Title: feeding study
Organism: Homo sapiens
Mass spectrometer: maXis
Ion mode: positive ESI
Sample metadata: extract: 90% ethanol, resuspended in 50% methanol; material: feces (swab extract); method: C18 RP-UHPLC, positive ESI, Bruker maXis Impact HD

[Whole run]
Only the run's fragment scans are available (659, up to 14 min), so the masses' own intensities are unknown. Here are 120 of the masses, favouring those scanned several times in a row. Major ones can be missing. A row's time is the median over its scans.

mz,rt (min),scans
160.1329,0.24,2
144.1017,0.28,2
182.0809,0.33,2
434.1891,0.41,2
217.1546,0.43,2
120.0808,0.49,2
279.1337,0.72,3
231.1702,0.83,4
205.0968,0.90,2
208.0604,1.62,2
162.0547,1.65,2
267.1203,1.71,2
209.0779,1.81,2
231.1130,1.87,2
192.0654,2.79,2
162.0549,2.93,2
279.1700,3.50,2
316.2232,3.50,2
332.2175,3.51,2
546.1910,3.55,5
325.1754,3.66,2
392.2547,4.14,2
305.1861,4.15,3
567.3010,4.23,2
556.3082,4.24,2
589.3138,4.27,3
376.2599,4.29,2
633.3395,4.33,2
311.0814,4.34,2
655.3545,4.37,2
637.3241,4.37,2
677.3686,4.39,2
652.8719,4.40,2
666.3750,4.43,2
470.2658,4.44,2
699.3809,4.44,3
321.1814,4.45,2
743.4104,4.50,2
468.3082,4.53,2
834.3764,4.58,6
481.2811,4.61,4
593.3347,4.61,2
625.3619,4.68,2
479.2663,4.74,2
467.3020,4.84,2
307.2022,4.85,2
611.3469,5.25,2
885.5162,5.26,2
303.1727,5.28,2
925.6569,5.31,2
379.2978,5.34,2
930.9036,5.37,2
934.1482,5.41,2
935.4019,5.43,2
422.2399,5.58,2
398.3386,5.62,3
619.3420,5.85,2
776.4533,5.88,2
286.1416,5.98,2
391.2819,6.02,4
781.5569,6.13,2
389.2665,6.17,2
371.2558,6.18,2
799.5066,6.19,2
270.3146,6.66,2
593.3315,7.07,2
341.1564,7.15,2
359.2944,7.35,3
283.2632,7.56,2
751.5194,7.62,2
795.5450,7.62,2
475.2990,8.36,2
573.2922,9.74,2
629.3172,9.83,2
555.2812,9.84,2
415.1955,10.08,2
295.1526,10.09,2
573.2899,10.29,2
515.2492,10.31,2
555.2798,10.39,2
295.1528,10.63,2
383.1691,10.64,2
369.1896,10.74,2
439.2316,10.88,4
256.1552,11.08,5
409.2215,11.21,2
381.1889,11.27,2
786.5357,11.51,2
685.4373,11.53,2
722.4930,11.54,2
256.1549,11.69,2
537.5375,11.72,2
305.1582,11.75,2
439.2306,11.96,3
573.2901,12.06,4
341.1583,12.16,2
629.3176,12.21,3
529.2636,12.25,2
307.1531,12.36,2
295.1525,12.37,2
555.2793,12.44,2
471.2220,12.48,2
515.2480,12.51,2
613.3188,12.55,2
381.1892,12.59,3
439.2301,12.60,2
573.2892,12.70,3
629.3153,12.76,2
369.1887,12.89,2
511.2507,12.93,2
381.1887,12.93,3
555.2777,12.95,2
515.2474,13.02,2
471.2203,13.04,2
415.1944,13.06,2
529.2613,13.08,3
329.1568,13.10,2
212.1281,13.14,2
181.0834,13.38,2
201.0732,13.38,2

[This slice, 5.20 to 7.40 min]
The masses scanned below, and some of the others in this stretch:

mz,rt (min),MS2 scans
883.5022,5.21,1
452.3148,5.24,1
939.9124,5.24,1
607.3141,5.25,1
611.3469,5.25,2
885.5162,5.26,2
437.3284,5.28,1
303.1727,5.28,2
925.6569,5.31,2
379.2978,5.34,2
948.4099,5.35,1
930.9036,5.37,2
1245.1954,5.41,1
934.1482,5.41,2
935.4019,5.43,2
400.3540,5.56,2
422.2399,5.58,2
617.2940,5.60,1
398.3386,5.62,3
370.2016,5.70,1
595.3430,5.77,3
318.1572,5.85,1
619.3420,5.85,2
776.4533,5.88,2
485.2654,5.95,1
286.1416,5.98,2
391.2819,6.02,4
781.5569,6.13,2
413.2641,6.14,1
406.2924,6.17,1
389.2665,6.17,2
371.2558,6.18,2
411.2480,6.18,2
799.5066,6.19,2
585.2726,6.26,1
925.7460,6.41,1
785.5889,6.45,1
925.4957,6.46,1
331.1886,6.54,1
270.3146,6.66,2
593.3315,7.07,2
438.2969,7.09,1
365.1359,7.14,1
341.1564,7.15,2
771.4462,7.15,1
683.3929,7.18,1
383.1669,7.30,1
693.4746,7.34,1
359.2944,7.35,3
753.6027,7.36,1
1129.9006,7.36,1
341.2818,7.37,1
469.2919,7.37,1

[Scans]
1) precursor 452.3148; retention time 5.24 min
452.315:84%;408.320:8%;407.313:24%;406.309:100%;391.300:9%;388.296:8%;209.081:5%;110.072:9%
Ion C24H42N3O5+, likely [M+H]+ of C24H41N3O5; structure open.
Assigned peaks: 452.315 precursor; 408.320 C23H42N3O3+; 406.309 C23H40N3O3+; 388.296 C23H38N3O2+
Structure candidates for C24H41N3O5 [M+H]+, most likely first: O=C(O)CCCCCCCCCCCCCCCCC(=O)NC(Cc1cnc[nH]1)C(=O)O (in silico) 17%; none of these 83%

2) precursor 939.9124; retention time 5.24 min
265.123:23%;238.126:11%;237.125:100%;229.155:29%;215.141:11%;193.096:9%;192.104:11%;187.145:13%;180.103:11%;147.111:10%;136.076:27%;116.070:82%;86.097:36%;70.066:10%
Fragments with one fitting formula: 116.070 C5H10NO2+, 86.097 C5H12N+, 70.066 C4H8N+.

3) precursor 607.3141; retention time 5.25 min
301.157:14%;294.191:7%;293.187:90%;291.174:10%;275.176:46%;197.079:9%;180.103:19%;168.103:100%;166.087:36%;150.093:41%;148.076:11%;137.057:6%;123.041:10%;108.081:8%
Ion C33H43N4O7+, likely [M+H]+ of C33H42N4O7; structure open.
Assigned peaks: 291.174 C21H23O+; 275.176 C16H23N2O2+; 180.103 C10H14NO2+; 168.103 C9H14NO2+; 166.087 C9H12NO2+; 150.093 C9H12NO+; 148.076 C9H10NO+; 108.081 C7H10N+

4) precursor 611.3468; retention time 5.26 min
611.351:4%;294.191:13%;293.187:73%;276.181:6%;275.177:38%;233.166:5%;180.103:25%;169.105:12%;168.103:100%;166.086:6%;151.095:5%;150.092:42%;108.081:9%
Best ion formula, uncertain: C33H47N4O7+. Class: Tetrapyrroles and derivatives.
Assigned peaks: 275.177 C16H23N2O2+; 233.166 C14H21N2O+; 180.103 C10H14NO2+; 168.103 C9H14NO2+; 166.086 C9H12NO2+; 150.092 C9H12NO+; 108.081 C7H10N+

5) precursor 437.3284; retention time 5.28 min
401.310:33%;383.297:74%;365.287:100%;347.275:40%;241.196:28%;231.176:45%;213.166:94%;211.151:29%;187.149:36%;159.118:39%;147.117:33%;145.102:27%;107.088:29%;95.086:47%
Ion C26H45O5+, likely [M+H]+ of C26H44O5; structure open. Class: Steroids and steroid derivatives.
Assigned peaks: 383.297 C26H39O2+; 347.275 C26H35+; 231.176 C16H23O+; 187.149 C14H19+; 159.118 C12H15+; 147.117 C11H15+; 145.102 C11H13+; 95.086 C7H11+

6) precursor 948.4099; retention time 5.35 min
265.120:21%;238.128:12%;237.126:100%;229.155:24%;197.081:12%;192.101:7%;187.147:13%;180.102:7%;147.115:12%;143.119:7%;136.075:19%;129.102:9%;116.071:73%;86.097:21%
Fragments with one fitting formula: 116.071 C5H10NO2+, 86.097 C5H12N+.

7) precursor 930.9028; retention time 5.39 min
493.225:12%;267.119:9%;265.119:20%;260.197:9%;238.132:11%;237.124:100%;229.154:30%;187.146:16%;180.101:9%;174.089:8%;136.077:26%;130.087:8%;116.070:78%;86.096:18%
Fragments with one fitting formula: 136.077 C8H10NO+, 130.087 C6H12NO2+, 116.070 C5H10NO2+, 86.096 C5H12N+.

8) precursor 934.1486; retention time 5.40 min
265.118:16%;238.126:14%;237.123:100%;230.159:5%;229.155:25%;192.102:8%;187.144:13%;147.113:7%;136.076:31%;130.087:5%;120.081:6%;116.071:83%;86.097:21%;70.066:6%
Fragments with one fitting formula: 130.087 C6H12NO2+, 120.081 C8H10N+, 116.071 C5H10NO2+, 86.097 C5H12N+, 70.066 C4H8N+.

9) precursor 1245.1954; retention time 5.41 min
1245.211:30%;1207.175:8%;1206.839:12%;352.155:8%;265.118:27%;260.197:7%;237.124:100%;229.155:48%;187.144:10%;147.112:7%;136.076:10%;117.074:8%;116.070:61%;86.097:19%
Fragments with one fitting formula: 147.112 C6H15N2O2+, 116.070 C5H10NO2+, 86.097 C5H12N+.

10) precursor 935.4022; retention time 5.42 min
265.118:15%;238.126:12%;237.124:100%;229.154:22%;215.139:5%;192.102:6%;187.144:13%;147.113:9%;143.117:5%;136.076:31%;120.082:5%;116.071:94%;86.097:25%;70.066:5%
Fragments with one fitting formula: 116.071 C5H10NO2+, 86.097 C5H12N+, 70.066 C4H8N+.

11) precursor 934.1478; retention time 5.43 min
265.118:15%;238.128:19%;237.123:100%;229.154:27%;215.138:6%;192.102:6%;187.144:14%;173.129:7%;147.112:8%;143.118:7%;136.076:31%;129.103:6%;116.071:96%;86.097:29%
Fragments with one fitting formula: 147.112 C6H15N2O2+, 129.103 C6H13N2O+, 116.071 C5H10NO2+, 86.097 C5H12N+.

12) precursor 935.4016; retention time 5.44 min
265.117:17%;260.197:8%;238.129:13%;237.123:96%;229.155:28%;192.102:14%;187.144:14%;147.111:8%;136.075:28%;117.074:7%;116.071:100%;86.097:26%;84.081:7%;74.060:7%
Fragments with one fitting formula: 116.071 C5H10NO2+, 86.097 C5H12N+, 84.081 C5H10N+, 74.060 C3H8NO+.

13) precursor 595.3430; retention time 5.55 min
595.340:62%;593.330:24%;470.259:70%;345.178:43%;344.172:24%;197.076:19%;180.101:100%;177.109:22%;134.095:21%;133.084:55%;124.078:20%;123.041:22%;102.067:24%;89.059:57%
Fragments with one fitting formula: 89.059 C4H9O2+.

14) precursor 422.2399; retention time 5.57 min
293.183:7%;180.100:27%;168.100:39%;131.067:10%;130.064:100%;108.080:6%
Ion C25H32N3O3+, likely [M+H]+ of C25H31N3O3; structure open.
Assigned peaks: 130.064 C9H8N+; 108.080 C7H10N+

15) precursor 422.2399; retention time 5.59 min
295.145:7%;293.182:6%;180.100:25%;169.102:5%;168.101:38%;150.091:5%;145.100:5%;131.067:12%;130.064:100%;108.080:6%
Ion C25H32N3O3+, likely [M+H]+ of C25H31N3O3; structure open.
Assigned peaks: 295.145 C18H19N2O2+; 168.101 C9H14NO2+; 150.091 C9H12NO+; 145.100 C11H13+; 130.064 C9H8N+; 108.080 C7H10N+

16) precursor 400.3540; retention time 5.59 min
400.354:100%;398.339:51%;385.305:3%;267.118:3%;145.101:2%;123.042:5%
Tentative formulas, best first: C27H46NO+, score 0.26.

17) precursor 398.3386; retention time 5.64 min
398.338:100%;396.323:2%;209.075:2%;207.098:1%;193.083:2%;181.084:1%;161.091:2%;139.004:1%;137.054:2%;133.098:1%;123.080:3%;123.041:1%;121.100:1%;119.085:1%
Fragments with one fitting formula: 161.091 C6H13N2O3+, 119.085 C9H11+.

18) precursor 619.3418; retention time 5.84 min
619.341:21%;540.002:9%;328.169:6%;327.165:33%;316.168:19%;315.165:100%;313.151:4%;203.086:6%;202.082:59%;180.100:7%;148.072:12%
Likely Stercobilinogen, CCC1C(=O)NC(Cc2[nH]c(Cc3[nH]c(CC4NC(=O)C(C)C4CC)c(C)c3CCC(=O)O)c(CCC(=O)O)c2C)C1C (C33H48N4O6, [M+Na]+).
Assigned peaks: 619.341 precursor; 148.072 C4H10N3O3+
Structure candidates for C33H48N4O6 [M+Na]+, most likely first: Stercobilinogen, CCC1C(=O)NC(Cc2[nH]c(Cc3[nH]c(CC4NC(=O)C(C)C4CC)c(C)c3CCC(=O)O)c(CCC(=O)O)c2C)C1C 71%; none of these 29%

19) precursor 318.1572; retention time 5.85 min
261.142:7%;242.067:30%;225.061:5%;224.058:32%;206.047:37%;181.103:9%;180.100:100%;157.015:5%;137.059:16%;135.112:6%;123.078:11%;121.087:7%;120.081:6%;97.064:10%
Fragments with one fitting formula: 135.112 C5H15N2O2+, 120.081 C8H10N+.

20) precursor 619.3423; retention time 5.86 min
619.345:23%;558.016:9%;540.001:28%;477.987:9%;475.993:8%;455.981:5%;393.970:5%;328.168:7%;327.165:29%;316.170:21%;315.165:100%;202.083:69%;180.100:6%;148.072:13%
Likely Stercobilinogen, CCC1C(=O)NC(Cc2[nH]c(Cc3[nH]c(CC4NC(=O)C(C)C4CC)c(C)c3CCC(=O)O)c(CCC(=O)O)c2C)C1C (C33H48N4O6, [M+Na]+).
Structure candidates for C33H48N4O6 [M+Na]+, most likely first: Stercobilinogen, CCC1C(=O)NC(Cc2[nH]c(Cc3[nH]c(CC4NC(=O)C(C)C4CC)c(C)c3CCC(=O)O)c(CCC(=O)O)c2C)C1C 70%; none of these 30%

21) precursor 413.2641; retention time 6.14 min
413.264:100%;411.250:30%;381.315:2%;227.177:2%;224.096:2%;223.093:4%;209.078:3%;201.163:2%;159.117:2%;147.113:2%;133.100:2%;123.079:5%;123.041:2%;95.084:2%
Best ion formula, uncertain: C24H38NaO4+. A better scan would help confirm this.

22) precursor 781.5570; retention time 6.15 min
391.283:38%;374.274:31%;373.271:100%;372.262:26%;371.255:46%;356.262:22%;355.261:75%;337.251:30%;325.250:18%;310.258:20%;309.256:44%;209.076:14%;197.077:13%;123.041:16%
Best ion formula, uncertain: C48H77O8+. A better scan would help confirm this.
Assigned peaks: 391.283 C24H39O4+; 373.271 C24H37O3+; 371.255 C24H35O3+; 355.261 C24H35O2+; 337.251 C24H33O+; 325.250 C23H33O+; 309.256 C23H33+

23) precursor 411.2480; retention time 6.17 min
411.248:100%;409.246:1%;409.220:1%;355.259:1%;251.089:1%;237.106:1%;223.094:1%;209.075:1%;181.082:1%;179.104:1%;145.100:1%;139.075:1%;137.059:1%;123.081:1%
[M+Na]+ of C24H36O4; best candidate, uncertain: 3,12-Diketocholanic acid, CC(CCC(=O)O)C1CCC2C3CCC4CC(=O)CCC4(C)C3CC(=O)C12C. A better scan would help confirm this.
Assigned peaks: 355.259 C22H36NaO2+; 223.094 C10H16NaO4+; 181.082 C8H14NaO3+; 179.104 C9H16NaO2+; 139.075 C8H11O2+
Structure candidates for C24H36O4 [M+Na]+, most likely first: 3,12-Diketocholanic acid, CC(CCC(=O)O)C1CCC2C3CCC4CC(=O)CCC4(C)C3CC(=O)C12C 54%; none of these 46%

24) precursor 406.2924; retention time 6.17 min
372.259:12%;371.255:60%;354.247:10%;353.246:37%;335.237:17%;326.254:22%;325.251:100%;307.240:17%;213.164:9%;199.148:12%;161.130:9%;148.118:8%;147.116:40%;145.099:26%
Elutes with scan 23, and together they fit one molecule, C24H36O4, as [M+Na]+ there and [M+NH4]+ here. [M+NH4]+ of C24H36O4; a weak lead is 3,12-Diketocholanic acid, CC(CCC(=O)O)C1CCC2C3CCC4CC(=O)CCC4(C)C3CC(=O)C12C or something close to it. Class: Steroids and steroid derivatives.
Assigned peaks: 371.255 C24H35O3+; 353.246 C24H33O2+; 335.237 C24H31O+; 325.251 C23H33O+; 307.240 C23H31+; 213.164 C16H21+; 199.148 C15H19+; 147.116 C11H15+
Structure candidates for C24H36O4 [M+NH4]+, most likely first: 3,12-Diketocholanic acid, CC(CCC(=O)O)C1CCC2C3CCC4CC(=O)CCC4(C)C3CC(=O)C12C 43%; 3,7-Diketocholanic acid, CC(CCC(=O)O)C1CCC2C3C(=O)CC4CC(=O)CCC4(C)C3CCC12C 7%; none of these 50%

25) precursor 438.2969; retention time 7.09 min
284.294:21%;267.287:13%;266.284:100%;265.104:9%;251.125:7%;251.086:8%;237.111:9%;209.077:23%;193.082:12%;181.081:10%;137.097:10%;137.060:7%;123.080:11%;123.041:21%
Tentatively the lipid LPE O-16:1 (C21H44NO6P, [M+H]+).
Assigned peaks: 284.294 C18H38NO+; 266.284 C18H36N+; 137.097 C9H13O+

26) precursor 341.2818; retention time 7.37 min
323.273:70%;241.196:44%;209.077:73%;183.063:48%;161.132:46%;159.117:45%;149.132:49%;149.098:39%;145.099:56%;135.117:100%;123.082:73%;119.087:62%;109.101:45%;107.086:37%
Best ion formula, uncertain: C24H37O+.
Assigned peaks: 323.273 C24H35+; 241.196 C18H25+; 161.132 C12H17+; 159.117 C12H15+; 149.132 C11H17+; 135.117 C10H15+; 109.101 C8H13+; 107.086 C8H11+

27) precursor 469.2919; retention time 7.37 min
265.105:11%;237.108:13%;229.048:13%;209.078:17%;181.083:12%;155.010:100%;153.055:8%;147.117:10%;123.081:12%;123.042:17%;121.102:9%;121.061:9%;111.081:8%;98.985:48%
Likely the lipid LPG O-16:1 (C22H45O8P, [M+H]+).
Assigned peaks: 155.010 C3H8O5P+; 153.055 C8H9O3+; 147.117 C11H15+; 121.102 C9H13+; 111.081 C7H11O+; 98.985 H4O4P+

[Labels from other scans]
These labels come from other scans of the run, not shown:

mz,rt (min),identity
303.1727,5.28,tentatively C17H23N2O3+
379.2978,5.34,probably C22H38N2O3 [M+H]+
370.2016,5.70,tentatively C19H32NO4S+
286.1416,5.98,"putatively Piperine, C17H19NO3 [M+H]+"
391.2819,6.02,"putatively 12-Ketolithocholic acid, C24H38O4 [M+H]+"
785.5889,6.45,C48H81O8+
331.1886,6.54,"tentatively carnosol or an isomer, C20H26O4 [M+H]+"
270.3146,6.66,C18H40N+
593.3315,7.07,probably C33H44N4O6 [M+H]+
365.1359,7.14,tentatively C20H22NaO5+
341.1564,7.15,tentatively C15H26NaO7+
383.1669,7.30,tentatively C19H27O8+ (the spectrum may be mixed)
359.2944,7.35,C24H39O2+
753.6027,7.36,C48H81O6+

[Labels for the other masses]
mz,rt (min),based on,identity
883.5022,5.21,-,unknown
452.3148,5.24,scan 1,probably C24H41N3O5 [M+H]+
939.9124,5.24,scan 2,unknown
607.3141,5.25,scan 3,probably C33H42N4O7 [M+H]+
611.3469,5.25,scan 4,tentatively C33H47N4O7+
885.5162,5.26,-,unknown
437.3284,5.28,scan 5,probably C26H44O5 [M+H]+
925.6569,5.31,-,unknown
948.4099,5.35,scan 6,unknown
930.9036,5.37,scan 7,unknown
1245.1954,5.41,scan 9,unknown
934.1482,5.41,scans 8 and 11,unknown
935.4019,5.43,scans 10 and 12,unknown
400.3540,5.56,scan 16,unknown
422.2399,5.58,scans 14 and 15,probably C25H31N3O3 [M+H]+
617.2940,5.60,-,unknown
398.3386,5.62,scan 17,unknown
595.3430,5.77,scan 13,unknown
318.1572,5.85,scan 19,unknown
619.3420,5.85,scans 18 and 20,"likely Stercobilinogen, C33H48N4O6 [M+Na]+"
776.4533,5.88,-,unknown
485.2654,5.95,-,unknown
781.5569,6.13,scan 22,tentatively C48H77O8+
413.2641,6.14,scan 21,tentatively C24H38NaO4+
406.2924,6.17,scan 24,"tentatively 3,12-Diketocholanic acid or an isomer, C24H36O4 [M+NH4]+"
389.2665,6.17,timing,"probably [M+H]+ of the molecule that gives 406.2924 (tentatively 3,12-Diketocholanic acid or an isomer)"
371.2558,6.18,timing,"probably [M+H-H2O]+ of the molecule that gives 406.2924 (tentatively 3,12-Diketocholanic acid or an isomer)"
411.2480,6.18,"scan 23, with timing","probably [M+Na]+ of the molecule that gives 406.2924 (tentatively 3,12-Diketocholanic acid or an isomer)"
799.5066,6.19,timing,"probably [2M+Na]+ of the molecule that gives 406.2924 (tentatively 3,12-Diketocholanic acid or an isomer)"
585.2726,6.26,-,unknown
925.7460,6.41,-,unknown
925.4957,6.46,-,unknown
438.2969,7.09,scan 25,"tentatively LPE O-16:1, C21H44NO6P [M+H]+"
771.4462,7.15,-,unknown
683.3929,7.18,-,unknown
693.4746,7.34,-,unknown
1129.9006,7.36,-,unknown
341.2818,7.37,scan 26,tentatively C24H37O+
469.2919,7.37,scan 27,"likely LPG O-16:1, C22H45O8P [M+H]+"

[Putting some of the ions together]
- At 6.17 min, 5 masses probably come from one molecule, tentatively 3,12-Diketocholanic acid or an isomer (C24H36O4): 406.2924 [M+NH4]+, 389.2665 [M+H]+, 411.2480 [M+Na]+, 371.2558 [M+H-H2O]+ and 799.5066 [2M+Na]+.